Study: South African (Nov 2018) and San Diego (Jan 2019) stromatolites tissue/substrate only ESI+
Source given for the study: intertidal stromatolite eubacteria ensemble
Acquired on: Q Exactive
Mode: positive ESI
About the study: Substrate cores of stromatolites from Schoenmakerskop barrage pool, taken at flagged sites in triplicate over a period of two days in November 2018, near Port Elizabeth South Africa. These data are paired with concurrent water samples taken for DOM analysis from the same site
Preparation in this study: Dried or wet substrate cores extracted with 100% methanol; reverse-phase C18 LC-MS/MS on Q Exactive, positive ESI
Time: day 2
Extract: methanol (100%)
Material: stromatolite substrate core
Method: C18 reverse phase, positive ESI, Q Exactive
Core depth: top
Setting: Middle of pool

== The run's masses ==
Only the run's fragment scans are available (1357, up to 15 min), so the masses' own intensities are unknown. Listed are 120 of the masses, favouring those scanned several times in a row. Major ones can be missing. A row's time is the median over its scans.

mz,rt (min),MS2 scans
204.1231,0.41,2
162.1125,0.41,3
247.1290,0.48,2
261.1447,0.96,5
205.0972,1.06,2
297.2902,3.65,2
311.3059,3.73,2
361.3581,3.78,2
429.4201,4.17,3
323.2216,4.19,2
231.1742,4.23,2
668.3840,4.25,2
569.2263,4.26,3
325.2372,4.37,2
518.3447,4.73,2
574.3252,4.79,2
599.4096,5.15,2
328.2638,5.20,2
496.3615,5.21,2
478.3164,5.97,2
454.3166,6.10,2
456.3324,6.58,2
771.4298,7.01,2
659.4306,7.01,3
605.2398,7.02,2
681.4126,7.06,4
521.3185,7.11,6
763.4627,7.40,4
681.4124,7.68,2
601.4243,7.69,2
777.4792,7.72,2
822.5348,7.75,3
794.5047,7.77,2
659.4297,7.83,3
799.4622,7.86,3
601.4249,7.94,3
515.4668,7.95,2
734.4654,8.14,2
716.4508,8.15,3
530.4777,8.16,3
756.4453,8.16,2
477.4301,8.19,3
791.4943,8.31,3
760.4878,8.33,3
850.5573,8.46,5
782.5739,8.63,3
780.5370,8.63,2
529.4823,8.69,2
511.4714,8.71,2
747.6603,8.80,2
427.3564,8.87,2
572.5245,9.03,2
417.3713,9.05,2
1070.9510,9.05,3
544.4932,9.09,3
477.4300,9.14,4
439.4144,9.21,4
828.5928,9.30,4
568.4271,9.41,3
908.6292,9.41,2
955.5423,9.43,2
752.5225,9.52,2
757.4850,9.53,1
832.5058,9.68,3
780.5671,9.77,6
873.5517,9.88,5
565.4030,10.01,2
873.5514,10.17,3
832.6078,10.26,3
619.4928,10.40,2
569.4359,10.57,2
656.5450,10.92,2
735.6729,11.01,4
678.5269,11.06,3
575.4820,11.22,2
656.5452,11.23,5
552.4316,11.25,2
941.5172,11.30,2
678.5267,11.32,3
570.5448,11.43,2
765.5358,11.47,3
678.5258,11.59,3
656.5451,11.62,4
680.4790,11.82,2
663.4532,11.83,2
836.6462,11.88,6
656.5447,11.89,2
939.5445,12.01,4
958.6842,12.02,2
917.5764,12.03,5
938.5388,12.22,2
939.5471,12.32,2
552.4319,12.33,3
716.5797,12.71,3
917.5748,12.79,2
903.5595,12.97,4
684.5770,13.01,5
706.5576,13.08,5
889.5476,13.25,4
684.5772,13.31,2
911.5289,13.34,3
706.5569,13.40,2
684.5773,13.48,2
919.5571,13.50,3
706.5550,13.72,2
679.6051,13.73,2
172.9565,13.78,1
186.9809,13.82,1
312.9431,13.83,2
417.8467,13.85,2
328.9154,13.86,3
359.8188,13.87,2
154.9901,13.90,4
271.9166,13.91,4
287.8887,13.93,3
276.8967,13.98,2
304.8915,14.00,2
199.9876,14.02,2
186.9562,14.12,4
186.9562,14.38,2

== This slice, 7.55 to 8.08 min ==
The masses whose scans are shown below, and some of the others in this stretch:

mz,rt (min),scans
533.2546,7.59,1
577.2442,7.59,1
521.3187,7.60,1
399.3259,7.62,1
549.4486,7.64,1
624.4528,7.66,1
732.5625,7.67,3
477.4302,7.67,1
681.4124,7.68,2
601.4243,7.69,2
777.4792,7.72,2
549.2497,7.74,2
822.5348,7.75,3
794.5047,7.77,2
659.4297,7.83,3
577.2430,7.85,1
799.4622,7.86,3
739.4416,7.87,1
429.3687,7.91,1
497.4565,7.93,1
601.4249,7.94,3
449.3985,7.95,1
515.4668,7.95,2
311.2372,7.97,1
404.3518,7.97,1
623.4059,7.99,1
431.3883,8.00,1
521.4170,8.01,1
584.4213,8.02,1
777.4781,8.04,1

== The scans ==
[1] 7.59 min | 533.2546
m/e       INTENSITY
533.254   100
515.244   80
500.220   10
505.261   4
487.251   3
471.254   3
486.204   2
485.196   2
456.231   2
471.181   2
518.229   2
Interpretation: Ion C33H33N4O3+, likely [M+H]+ of C33H32N4O3; structure open. Likely class: Tetrapyrroles and derivatives.
Annotated peaks: 487.251 = C32H31N4O+ (CH2O2 lost) | 500.220 = C32H28N4O2+• | 505.261 = C32H33N4O2+ (CO lost) | 515.244 = C33H31N4O2+ (H2O lost) | 533.254 = precursor

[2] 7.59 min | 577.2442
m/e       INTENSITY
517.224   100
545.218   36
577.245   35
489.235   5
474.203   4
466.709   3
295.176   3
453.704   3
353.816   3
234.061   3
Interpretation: Neutral losses: CH4O to 545.218, C2H4O2 to 517.224. Ranked ion formulas (unconfirmed): C21H41N2O16+ 0.15. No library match.

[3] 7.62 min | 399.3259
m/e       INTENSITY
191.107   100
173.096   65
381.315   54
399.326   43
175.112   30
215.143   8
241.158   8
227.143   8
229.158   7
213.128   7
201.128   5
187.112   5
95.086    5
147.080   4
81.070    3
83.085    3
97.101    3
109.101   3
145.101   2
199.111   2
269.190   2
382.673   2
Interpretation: Ion C27H43O2+, likely [M+H]+ of C27H42O2; structure open. Likely class: Steroids and steroid derivatives.
Annotated peaks: 95.086 = C7H11+ | 173.096 = C12H13O+ | 175.112 = C12H15O+ | 187.112 = C13H15O+ | 191.107 = C12H15O2+ | 201.128 = C14H17O+ | 213.128 = C15H17O+ | 215.143 = C15H19O+ | 227.143 = C16H19O+ | 229.158 = C16H21O+ | 241.158 = C17H21O+ | 381.315 = C27H41O+ (H2O lost) | 399.326 = precursor
Candidates for C27H42O2 [M+H]+, with the chance of each: CC(C)CCCC(C)C1CCC2C3=C(CCC21C)C1(C)CCC(O)CC1=CC3=O: 0.44 | CC1=C(C=CC2=CCCC3(C)C2CCC3C(C)CCCC(C)C)CC(O)CC1=O: 0.06 | none of these: 0.50

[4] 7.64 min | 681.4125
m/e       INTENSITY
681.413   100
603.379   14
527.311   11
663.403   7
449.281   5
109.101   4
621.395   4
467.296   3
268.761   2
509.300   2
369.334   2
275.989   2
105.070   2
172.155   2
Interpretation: Ion C42H58NaO6+, likely [M+Na]+ of C42H58O6; structure open. Likely class: Prenol lipids.
Annotated peaks: 105.070 = C8H9+ | 109.101 = C8H13+ | 449.281 = C31H38NaO+ | 467.296 = C33H39O2+ | 509.300 = C33H42NaO3+ | 527.311 = C33H44NaO4+ | 603.379 = C40H52NaO3+ (C2H6O3 lost) | 621.395 = C42H53O4+ | 663.403 = C42H56NaO5+ (H2O lost) | 681.413 = precursor

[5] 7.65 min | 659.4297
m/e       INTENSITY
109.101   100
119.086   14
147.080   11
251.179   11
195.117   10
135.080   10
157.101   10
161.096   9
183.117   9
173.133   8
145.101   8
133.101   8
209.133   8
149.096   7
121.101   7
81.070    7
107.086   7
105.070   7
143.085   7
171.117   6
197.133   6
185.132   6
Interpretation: [M+H]+ of Fucoxanthin (C42H58O6); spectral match. C1C(OC(C)=O)CC(C)(C)C(=C=CC(C)=CC=CC(C)=CC=CC=C(C)C=CC=C(C)C(=O)CC23OC2(C)CC(O)CC3(C)C)C1(C)O. Class: Lipids and lipid-like molecules > Prenol lipids.
Annotated peaks: 81.070 = C6H9+ | 105.070 = C8H9+ | 107.086 = C8H11+ | 109.101 = C8H13+ | 119.086 = C9H11+ | 121.101 = C9H13+ | 133.101 = C10H13+ | 135.080 = C9H11O+ | 143.085 = C11H11+ | 145.101 = C11H13+ | 147.080 = C10H11O+ | 149.096 = C10H13O+ | 157.101 = C12H13+ | 161.096 = C11H13O+ | 171.117 = C13H15+ | 173.133 = C13H17+ | 183.117 = C14H15+ | 185.132 = C14H17+ | 195.117 = C15H15+ | 197.133 = C15H17+ | 209.133 = C16H17+ | 251.179 = C19H23+

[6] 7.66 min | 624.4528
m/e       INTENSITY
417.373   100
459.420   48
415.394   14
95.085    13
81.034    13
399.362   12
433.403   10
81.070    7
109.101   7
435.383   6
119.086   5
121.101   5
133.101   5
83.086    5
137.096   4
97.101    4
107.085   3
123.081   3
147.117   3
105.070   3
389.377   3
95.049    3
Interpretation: Fragments with one fitting formula: 121.101 C9H13+, 119.086 C9H11+, 109.101 C8H13+, 95.085 C7H11+, 81.070 C6H9+, 81.034 C5H5O+. No confident formula. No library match.

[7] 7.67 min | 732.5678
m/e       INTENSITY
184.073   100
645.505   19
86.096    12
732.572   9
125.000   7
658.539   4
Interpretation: Fragments with one fitting formula: 86.096 C5H12N+. Ranked ion formulas (unconfirmed): C44H79NO5P+ 0.29. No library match.

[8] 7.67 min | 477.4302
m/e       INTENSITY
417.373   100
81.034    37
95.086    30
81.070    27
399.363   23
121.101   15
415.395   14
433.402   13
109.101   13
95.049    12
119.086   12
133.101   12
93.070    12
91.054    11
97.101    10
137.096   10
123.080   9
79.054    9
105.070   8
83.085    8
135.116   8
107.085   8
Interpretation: Ion C31H57O3+, likely [M+H]+ of C31H56O3; structure open.
Annotated peaks: 79.054 = C6H7+ | 81.034 = C5H5O+ | 81.070 = C6H9+ | 83.085 = C6H11+ | 91.054 = C7H7+ | 93.070 = C7H9+ | 95.049 = C6H7O+ | 95.086 = C7H11+ | 97.101 = C7H13+ | 105.070 = C8H9+ | 107.085 = C8H11+ | 109.101 = C8H13+ | 119.086 = C9H11+ | 121.101 = C9H13+ | 123.080 = C8H11O+ | 133.101 = C10H13+ | 135.116 = C10H15+ | 137.096 = C9H13O+ | 399.363 = C28H47O+ | 415.395 = C29H51O+ (C2H6O2 lost) | 417.373 = C28H49O2+ (C3H8O lost) | 433.402 = C29H53O2+ (C2H4O lost)

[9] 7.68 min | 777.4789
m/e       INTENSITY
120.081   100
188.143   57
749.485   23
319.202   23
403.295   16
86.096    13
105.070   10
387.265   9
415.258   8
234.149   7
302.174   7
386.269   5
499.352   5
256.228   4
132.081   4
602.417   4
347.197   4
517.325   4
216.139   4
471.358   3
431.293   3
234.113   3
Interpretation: Ion C44H65N4O8+, likely [M+H]+ of C44H64N4O8; structure open. Likely class: Peptidomimetics.
Annotated peaks: 86.096 = C5H12N+ | 105.070 = C8H9+ | 120.081 = C8H10N+ | 132.081 = C9H10N+ | 188.143 = C13H18N+ | 234.149 = C14H20NO2+ | 256.228 = C15H30NO2+ | 302.174 = C18H24NO3+ | 319.202 = C18H27N2O3+ | 386.269 = C24H36NO3+ | 387.265 = C23H35N2O3+ | 403.295 = C24H39N2O3+ | 415.258 = C24H35N2O4+ | 499.352 = C30H47N2O4+ | 602.417 = C34H56N3O6+ | 749.485 = C43H65N4O7+ (CO lost)

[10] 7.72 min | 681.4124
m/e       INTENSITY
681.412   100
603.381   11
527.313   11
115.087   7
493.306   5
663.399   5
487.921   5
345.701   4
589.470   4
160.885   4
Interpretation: Tentative composition C42H58NaO6+.
Annotated peaks: 493.306 = C33H42NaO2+ | 663.399 = C42H56NaO5+ (H2O lost) | 681.412 = precursor

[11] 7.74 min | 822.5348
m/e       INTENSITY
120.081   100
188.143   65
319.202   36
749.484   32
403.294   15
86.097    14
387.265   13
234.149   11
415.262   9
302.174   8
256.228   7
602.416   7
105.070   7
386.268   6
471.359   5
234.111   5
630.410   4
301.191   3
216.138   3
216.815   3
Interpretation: Fragments with one fitting formula: 120.081 C8H10N+, 105.070 C8H9+, 86.097 C5H12N+. Often a marker: 120.081 (phenylalanine immonium); isomers are possible. No confident formula. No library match.

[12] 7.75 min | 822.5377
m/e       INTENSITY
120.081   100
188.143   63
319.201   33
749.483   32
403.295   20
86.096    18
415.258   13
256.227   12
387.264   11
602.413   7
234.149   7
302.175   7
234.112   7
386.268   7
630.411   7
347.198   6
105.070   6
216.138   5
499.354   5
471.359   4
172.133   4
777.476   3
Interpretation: Fragments with one fitting formula: 120.081 C8H10N+, 105.070 C8H9+, 86.096 C5H12N+. Often a marker: 120.081 (phenylalanine immonium), 86.096 (leucine or isoleucine immonium); isomers are possible. No confident formula. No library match.

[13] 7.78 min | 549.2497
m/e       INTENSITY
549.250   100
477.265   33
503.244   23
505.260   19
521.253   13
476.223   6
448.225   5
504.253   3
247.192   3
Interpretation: Tentative composition C33H33N4O4+.
Annotated peaks: 247.192 = C14H23N4+ | 476.223 = C32H30NO3+ (CH3N3O lost) | 477.265 = C31H33N4O+ (C2O3 lost) | 503.244 = C32H31N4O2+ (CH2O2 lost) | 505.260 = C32H33N4O2+ (CO2 lost) | 521.253 = C32H33N4O3+ (CO lost) | 549.250 = precursor
Candidates for C33H32N4O4 [M+H]+, with the chance of each: C=Cc1c(C)c2cc3nc4c5c6[nH]c(cc7nc(cc1[nH]2)C(C)=C7CC)c(C)c6C(=O)OC5(O)C(=O)CCC4C3C: 0.09 | C=CC1=C(C)c2cc3[nH]c(c4c5[nH]c(cc6nc(cc1n2)C(C)=C6CC)c(C)c5C(=O)OC4=O)C(CCC=O)C3C (in silico): 0.05 | none of these: 0.86

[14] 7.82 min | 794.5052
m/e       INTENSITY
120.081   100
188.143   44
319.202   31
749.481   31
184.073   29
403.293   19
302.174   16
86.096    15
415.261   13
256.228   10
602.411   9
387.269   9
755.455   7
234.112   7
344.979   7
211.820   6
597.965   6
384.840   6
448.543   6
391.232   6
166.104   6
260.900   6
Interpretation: Appears at about the same time as scan 9, and the two masses fit one molecule, C44H64N4O8, as [M+H]+ there and [M+NH4]+ here. The ion is then C44H68N5O8+.
Annotated peaks: 86.096 = C5H12N+ | 120.081 = C8H10N+ | 188.143 = C13H18N+ | 234.112 = C13H16NO3+ | 302.174 = C18H24NO3+ | 319.202 = C18H27N2O3+ | 387.269 = C28H35O+

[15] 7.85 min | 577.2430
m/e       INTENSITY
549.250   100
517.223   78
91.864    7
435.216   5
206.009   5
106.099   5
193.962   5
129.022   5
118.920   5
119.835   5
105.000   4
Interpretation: Tentative composition C34H33N4O5+.
Annotated peaks: 517.223 = C32H29N4O3+ (C2H4O2 lost) | 549.250 = C33H33N4O4+ (CO lost)
Candidates for C34H32N4O5 [M+H]+, with the chance of each: C=Cc1c(C)c2cc3nc(c4c5[nH]c(cc6nc(cc1[nH]2)C(C)=C6CC)c(C)c5C(=O)OC4=O)C(CCC(=O)OC)=C3C: 0.07 | C=CC1=C(C)c2cc3nc(c4c5[nH]c(cc6[nH]c(cc1n2)c(C)c6CC)c(C)c5C(=O)OC(=O)C4)C(=CCC(=O)O)C3C: 0.06 | C=Cc1c(C)c2cc3nc(c4c5nc(cc6[nH]c(cc1[nH]2)c(C)c6CC)C(C)=C5C(=O)OC(=O)C4)C1(C3)CC1CC(=O)O: 0.04 | none of these: 0.83

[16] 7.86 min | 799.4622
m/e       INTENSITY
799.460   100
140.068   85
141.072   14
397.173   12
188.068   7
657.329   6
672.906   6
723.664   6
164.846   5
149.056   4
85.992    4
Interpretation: Ion C44H64N4NaO8+, likely [M+Na]+ of C44H64N4O8; structure open. This ion alone may not settle the call.
Annotated peaks: 140.068 = C5H11NNaO2+ | 149.056 = C4H9N2O4+ | 188.068 = C9H11NNaO2+ | 799.460 = precursor

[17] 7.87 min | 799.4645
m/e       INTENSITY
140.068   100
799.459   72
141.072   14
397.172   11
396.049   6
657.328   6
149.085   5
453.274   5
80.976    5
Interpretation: Tentative composition C44H64N4NaO8+. This ion alone may not settle the call.
Annotated peaks: 140.068 = C5H11NNaO2+ | 657.328 = C35H46N4NaO7+ | 799.459 = precursor

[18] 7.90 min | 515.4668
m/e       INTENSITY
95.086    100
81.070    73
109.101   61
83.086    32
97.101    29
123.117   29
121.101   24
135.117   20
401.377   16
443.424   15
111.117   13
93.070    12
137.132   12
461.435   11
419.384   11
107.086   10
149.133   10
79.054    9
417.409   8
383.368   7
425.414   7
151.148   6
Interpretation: Ion C31H63O5+, likely [M+H]+ of C31H62O5; structure open.
Annotated peaks: 79.054 = C6H7+ | 81.070 = C6H9+ | 83.086 = C6H11+ | 93.070 = C7H9+ | 95.086 = C7H11+ | 97.101 = C7H13+ | 107.086 = C8H11+ | 109.101 = C8H13+ | 111.117 = C8H15+ | 121.101 = C9H13+ | 123.117 = C9H15+ | 135.117 = C10H15+ | 137.132 = C10H17+ | 149.133 = C11H17+ | 151.148 = C11H19+ | 383.368 = C28H47+ | 401.377 = C28H49O+ | 417.409 = C29H53O+ | 425.414 = C31H53+ | 443.424 = C31H55O+ | 461.435 = C31H57O2+ (3 H2O lost)
Candidates for C31H62O5 [M+H]+, with the chance of each: 2-[2,2,3,3-tetrakis(2-hydroxyethyl)cyclohenicosyl]ethanol, OCCC1CCCCCCCCCCCCCCCCCCC(CCO)(CCO)C1(CCO)CCO: 0.07 | [2,2,3,3-tetrakis(hydroxymethyl)cyclohexacosyl]methanol, OCC1CCCCCCCCCCCCCCCCCCCCCCCC(CO)(CO)C1(CO)CO: 0.06 | none of these: 0.87

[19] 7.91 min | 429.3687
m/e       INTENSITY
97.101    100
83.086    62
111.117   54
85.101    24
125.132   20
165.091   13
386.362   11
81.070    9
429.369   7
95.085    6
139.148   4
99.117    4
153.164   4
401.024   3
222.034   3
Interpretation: Ion C24H49N2O4+, likely [M+H]+ of C24H48N2O4; structure open.
Annotated peaks: 81.070 = C6H9+ | 83.086 = C6H11+ | 85.101 = C6H13+ | 95.085 = C7H11+ | 97.101 = C7H13+ | 111.117 = C8H15+ | 125.132 = C9H17+ | 139.148 = C10H19+ | 165.091 = C10H13O2+ | 386.362 = C23H48NO3+ (HNCO lost) | 429.369 = precursor
Candidates for C24H48N2O4 [M+H]+, with the chance of each: NC(=O)OCCCCCCCCCCCCCCCCCCCCCCOC(N)=O (in silico): 0.13 | none of these: 0.87

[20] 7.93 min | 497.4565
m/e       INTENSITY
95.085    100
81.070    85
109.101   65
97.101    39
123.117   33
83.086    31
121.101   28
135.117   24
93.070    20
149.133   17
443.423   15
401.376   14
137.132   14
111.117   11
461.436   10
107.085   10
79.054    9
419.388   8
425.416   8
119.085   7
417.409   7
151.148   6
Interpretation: Comes out with scan 18, and the two masses fit one molecule, C31H62O5, as [M+H]+ there and [M+H-H2O]+ here. The ion is then C31H61O4+.
Annotated peaks: 79.054 = C6H7+ | 81.070 = C6H9+ | 83.086 = C6H11+ | 93.070 = C7H9+ | 95.085 = C7H11+ | 97.101 = C7H13+ | 107.085 = C8H11+ | 109.101 = C8H13+ | 111.117 = C8H15+ | 119.085 = C9H11+ | 121.101 = C9H13+ | 123.117 = C9H15+ | 135.117 = C10H15+ | 137.132 = C10H17+ | 149.133 = C11H17+ | 151.148 = C11H19+ | 401.376 = C28H49O+ | 417.409 = C29H53O+ | 419.388 = C28H51O2+ | 425.416 = C31H53+ | 443.423 = C31H55O+ (3 H2O lost) | 461.436 = C31H57O2+ (2 H2O lost)

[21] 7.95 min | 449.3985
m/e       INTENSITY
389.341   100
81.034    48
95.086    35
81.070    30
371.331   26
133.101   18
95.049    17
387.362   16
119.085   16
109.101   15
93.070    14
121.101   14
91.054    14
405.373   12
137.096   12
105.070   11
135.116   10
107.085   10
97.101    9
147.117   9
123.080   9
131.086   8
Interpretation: Tentative composition C29H53O3+.
Annotated peaks: 81.034 = C5H5O+ | 81.070 = C6H9+ | 91.054 = C7H7+ | 93.070 = C7H9+ | 95.049 = C6H7O+ | 95.086 = C7H11+ | 97.101 = C7H13+ | 105.070 = C8H9+ | 107.085 = C8H11+ | 109.101 = C8H13+ | 119.085 = C9H11+ | 121.101 = C9H13+ | 123.080 = C8H11O+ | 131.086 = C10H11+ | 133.101 = C10H13+ | 135.116 = C10H15+ | 137.096 = C9H13O+ | 147.117 = C11H15+ | 371.331 = C26H43O+ | 387.362 = C27H47O+ (C2H6O2 lost) | 389.341 = C26H45O2+ (C3H8O lost) | 405.373 = C27H49O2+ (C2H4O lost)

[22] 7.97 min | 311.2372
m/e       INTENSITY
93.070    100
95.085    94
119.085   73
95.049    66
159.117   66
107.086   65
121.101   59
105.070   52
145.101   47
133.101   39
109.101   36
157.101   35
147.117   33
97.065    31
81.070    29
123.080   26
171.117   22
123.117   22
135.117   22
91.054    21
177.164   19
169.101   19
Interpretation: Composition C22H31O+; not identified further.
Annotated peaks: 81.070 = C6H9+ | 91.054 = C7H7+ | 93.070 = C7H9+ | 95.049 = C6H7O+ | 95.085 = C7H11+ | 97.065 = C6H9O+ | 105.070 = C8H9+ | 107.086 = C8H11+ | 109.101 = C8H13+ | 119.085 = C9H11+ | 121.101 = C9H13+ | 123.080 = C8H11O+ | 123.117 = C9H15+ | 133.101 = C10H13+ | 135.117 = C10H15+ | 145.101 = C11H13+ | 147.117 = C11H15+ | 157.101 = C12H13+ | 159.117 = C12H15+ | 169.101 = C13H13+ | 171.117 = C13H15+ | 177.164 = C13H21+

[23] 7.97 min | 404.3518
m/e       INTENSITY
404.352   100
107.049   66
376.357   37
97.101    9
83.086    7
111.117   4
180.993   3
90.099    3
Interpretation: Composition C26H46NO2+; not identified further.
Annotated peaks: 83.086 = C6H11+ | 97.101 = C7H13+ | 107.049 = C7H7O+ | 111.117 = C8H15+ | 376.357 = C25H46NO+ (CO lost) | 404.352 = precursor
Candidates for C26H45NO2 [M+H]+, with the chance of each: N-[(4-hydroxyphenyl)methyl]nonadecanamide, CCCCCCCCCCCCCCCCCCC(=O)NCc1ccc(O)cc1: 0.17 | 2-(4-hydroxyphenyl)-N-octadecylacetamide, CCCCCCCCCCCCCCCCCCNC(=O)Cc1ccc(O)cc1: 0.05 | N-octadecyl-2-phenoxyacetamide, CCCCCCCCCCCCCCCCCCNC(=O)COc1ccccc1: 0.04 | none of these: 0.74

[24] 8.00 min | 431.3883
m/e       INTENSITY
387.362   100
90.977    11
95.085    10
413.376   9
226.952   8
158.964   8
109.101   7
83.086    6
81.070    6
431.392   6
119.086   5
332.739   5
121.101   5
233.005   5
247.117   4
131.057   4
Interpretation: Tentative composition C29H51O2+.
Annotated peaks: 81.070 = C6H9+ | 83.086 = C6H11+ | 95.085 = C7H11+ | 109.101 = C8H13+ | 119.086 = C9H11+ | 121.101 = C9H13+ | 387.362 = C27H47O+ (C2H4O lost) | 413.376 = C29H49O+ (H2O lost) | 431.392 = precursor

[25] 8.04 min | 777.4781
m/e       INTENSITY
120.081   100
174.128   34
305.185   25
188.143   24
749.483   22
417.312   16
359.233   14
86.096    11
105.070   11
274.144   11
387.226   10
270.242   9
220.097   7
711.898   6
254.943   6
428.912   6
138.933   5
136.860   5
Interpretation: Tentative composition C44H65N4O8+.
Annotated peaks: 86.096 = C5H12N+ | 105.070 = C8H9+ | 120.081 = C8H10N+ | 174.128 = C12H16N+ | 188.143 = C13H18N+ | 220.097 = C12H14NO3+ | 270.242 = C16H32NO2+ | 274.144 = C16H20NO3+ | 305.185 = C17H25N2O3+ | 359.233 = C21H31N2O3+ | 387.226 = C22H31N2O4+ | 417.312 = C25H41N2O3+ | 749.483 = C43H65N4O7+ (CO lost)

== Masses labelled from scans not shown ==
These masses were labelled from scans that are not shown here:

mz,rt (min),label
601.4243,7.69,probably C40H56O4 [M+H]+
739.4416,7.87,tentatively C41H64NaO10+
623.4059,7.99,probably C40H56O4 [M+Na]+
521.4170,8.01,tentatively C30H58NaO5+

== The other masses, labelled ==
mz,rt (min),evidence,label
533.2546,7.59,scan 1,probably C33H32N4O3 [M+H]+
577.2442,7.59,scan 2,unassigned
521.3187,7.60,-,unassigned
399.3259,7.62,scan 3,probably C27H42O2 [M+H]+
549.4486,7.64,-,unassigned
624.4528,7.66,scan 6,unassigned
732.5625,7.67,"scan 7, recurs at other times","unassigned (perhaps background, or a peak's tail)"
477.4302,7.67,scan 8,probably C31H56O3 [M+H]+
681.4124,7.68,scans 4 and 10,probably C42H58O6 [M+Na]+
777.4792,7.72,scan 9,probably C44H64N4O8 [M+H]+
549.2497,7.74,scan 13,tentatively C33H33N4O4+
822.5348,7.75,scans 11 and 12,unassigned
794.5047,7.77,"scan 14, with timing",probably [M+NH4]+ of the molecule that gives 777.4792 (C44H64N4O8)
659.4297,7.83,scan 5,"putatively Fucoxanthin, C42H58O6 [M+H]+"
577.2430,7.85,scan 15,tentatively C34H33N4O5+
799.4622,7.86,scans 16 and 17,probably C44H64N4O8 [M+Na]+
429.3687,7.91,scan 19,probably C24H48N2O4 [M+H]+
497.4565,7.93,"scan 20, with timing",probably [M+H-H2O]+ of the molecule that gives 515.4668 (C31H62O5)
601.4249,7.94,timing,probably [M+H]+ of the molecule that gives 623.4059 (C40H56O4)
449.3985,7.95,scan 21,tentatively C29H53O3+
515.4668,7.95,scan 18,probably C31H62O5 [M+H]+
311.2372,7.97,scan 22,C22H31O+
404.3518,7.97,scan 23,C26H46NO2+
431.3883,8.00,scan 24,tentatively C29H51O2+
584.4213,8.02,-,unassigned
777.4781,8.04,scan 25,tentatively C44H65N4O8+

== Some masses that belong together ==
- At 7.72 min, 2 masses probably come from one molecule, C44H64N4O8: 777.4792 [M+H]+ and 794.5047 [M+NH4]+.
- At 7.95 min, 2 masses probably come from one molecule, C31H62O5: 515.4668 [M+H]+ and 497.4565 [M+H-H2O]+.
- At 7.99 min, 2 masses probably come from one molecule, C40H56O4: 623.4059 [M+Na]+ and 601.4249 [M+H]+.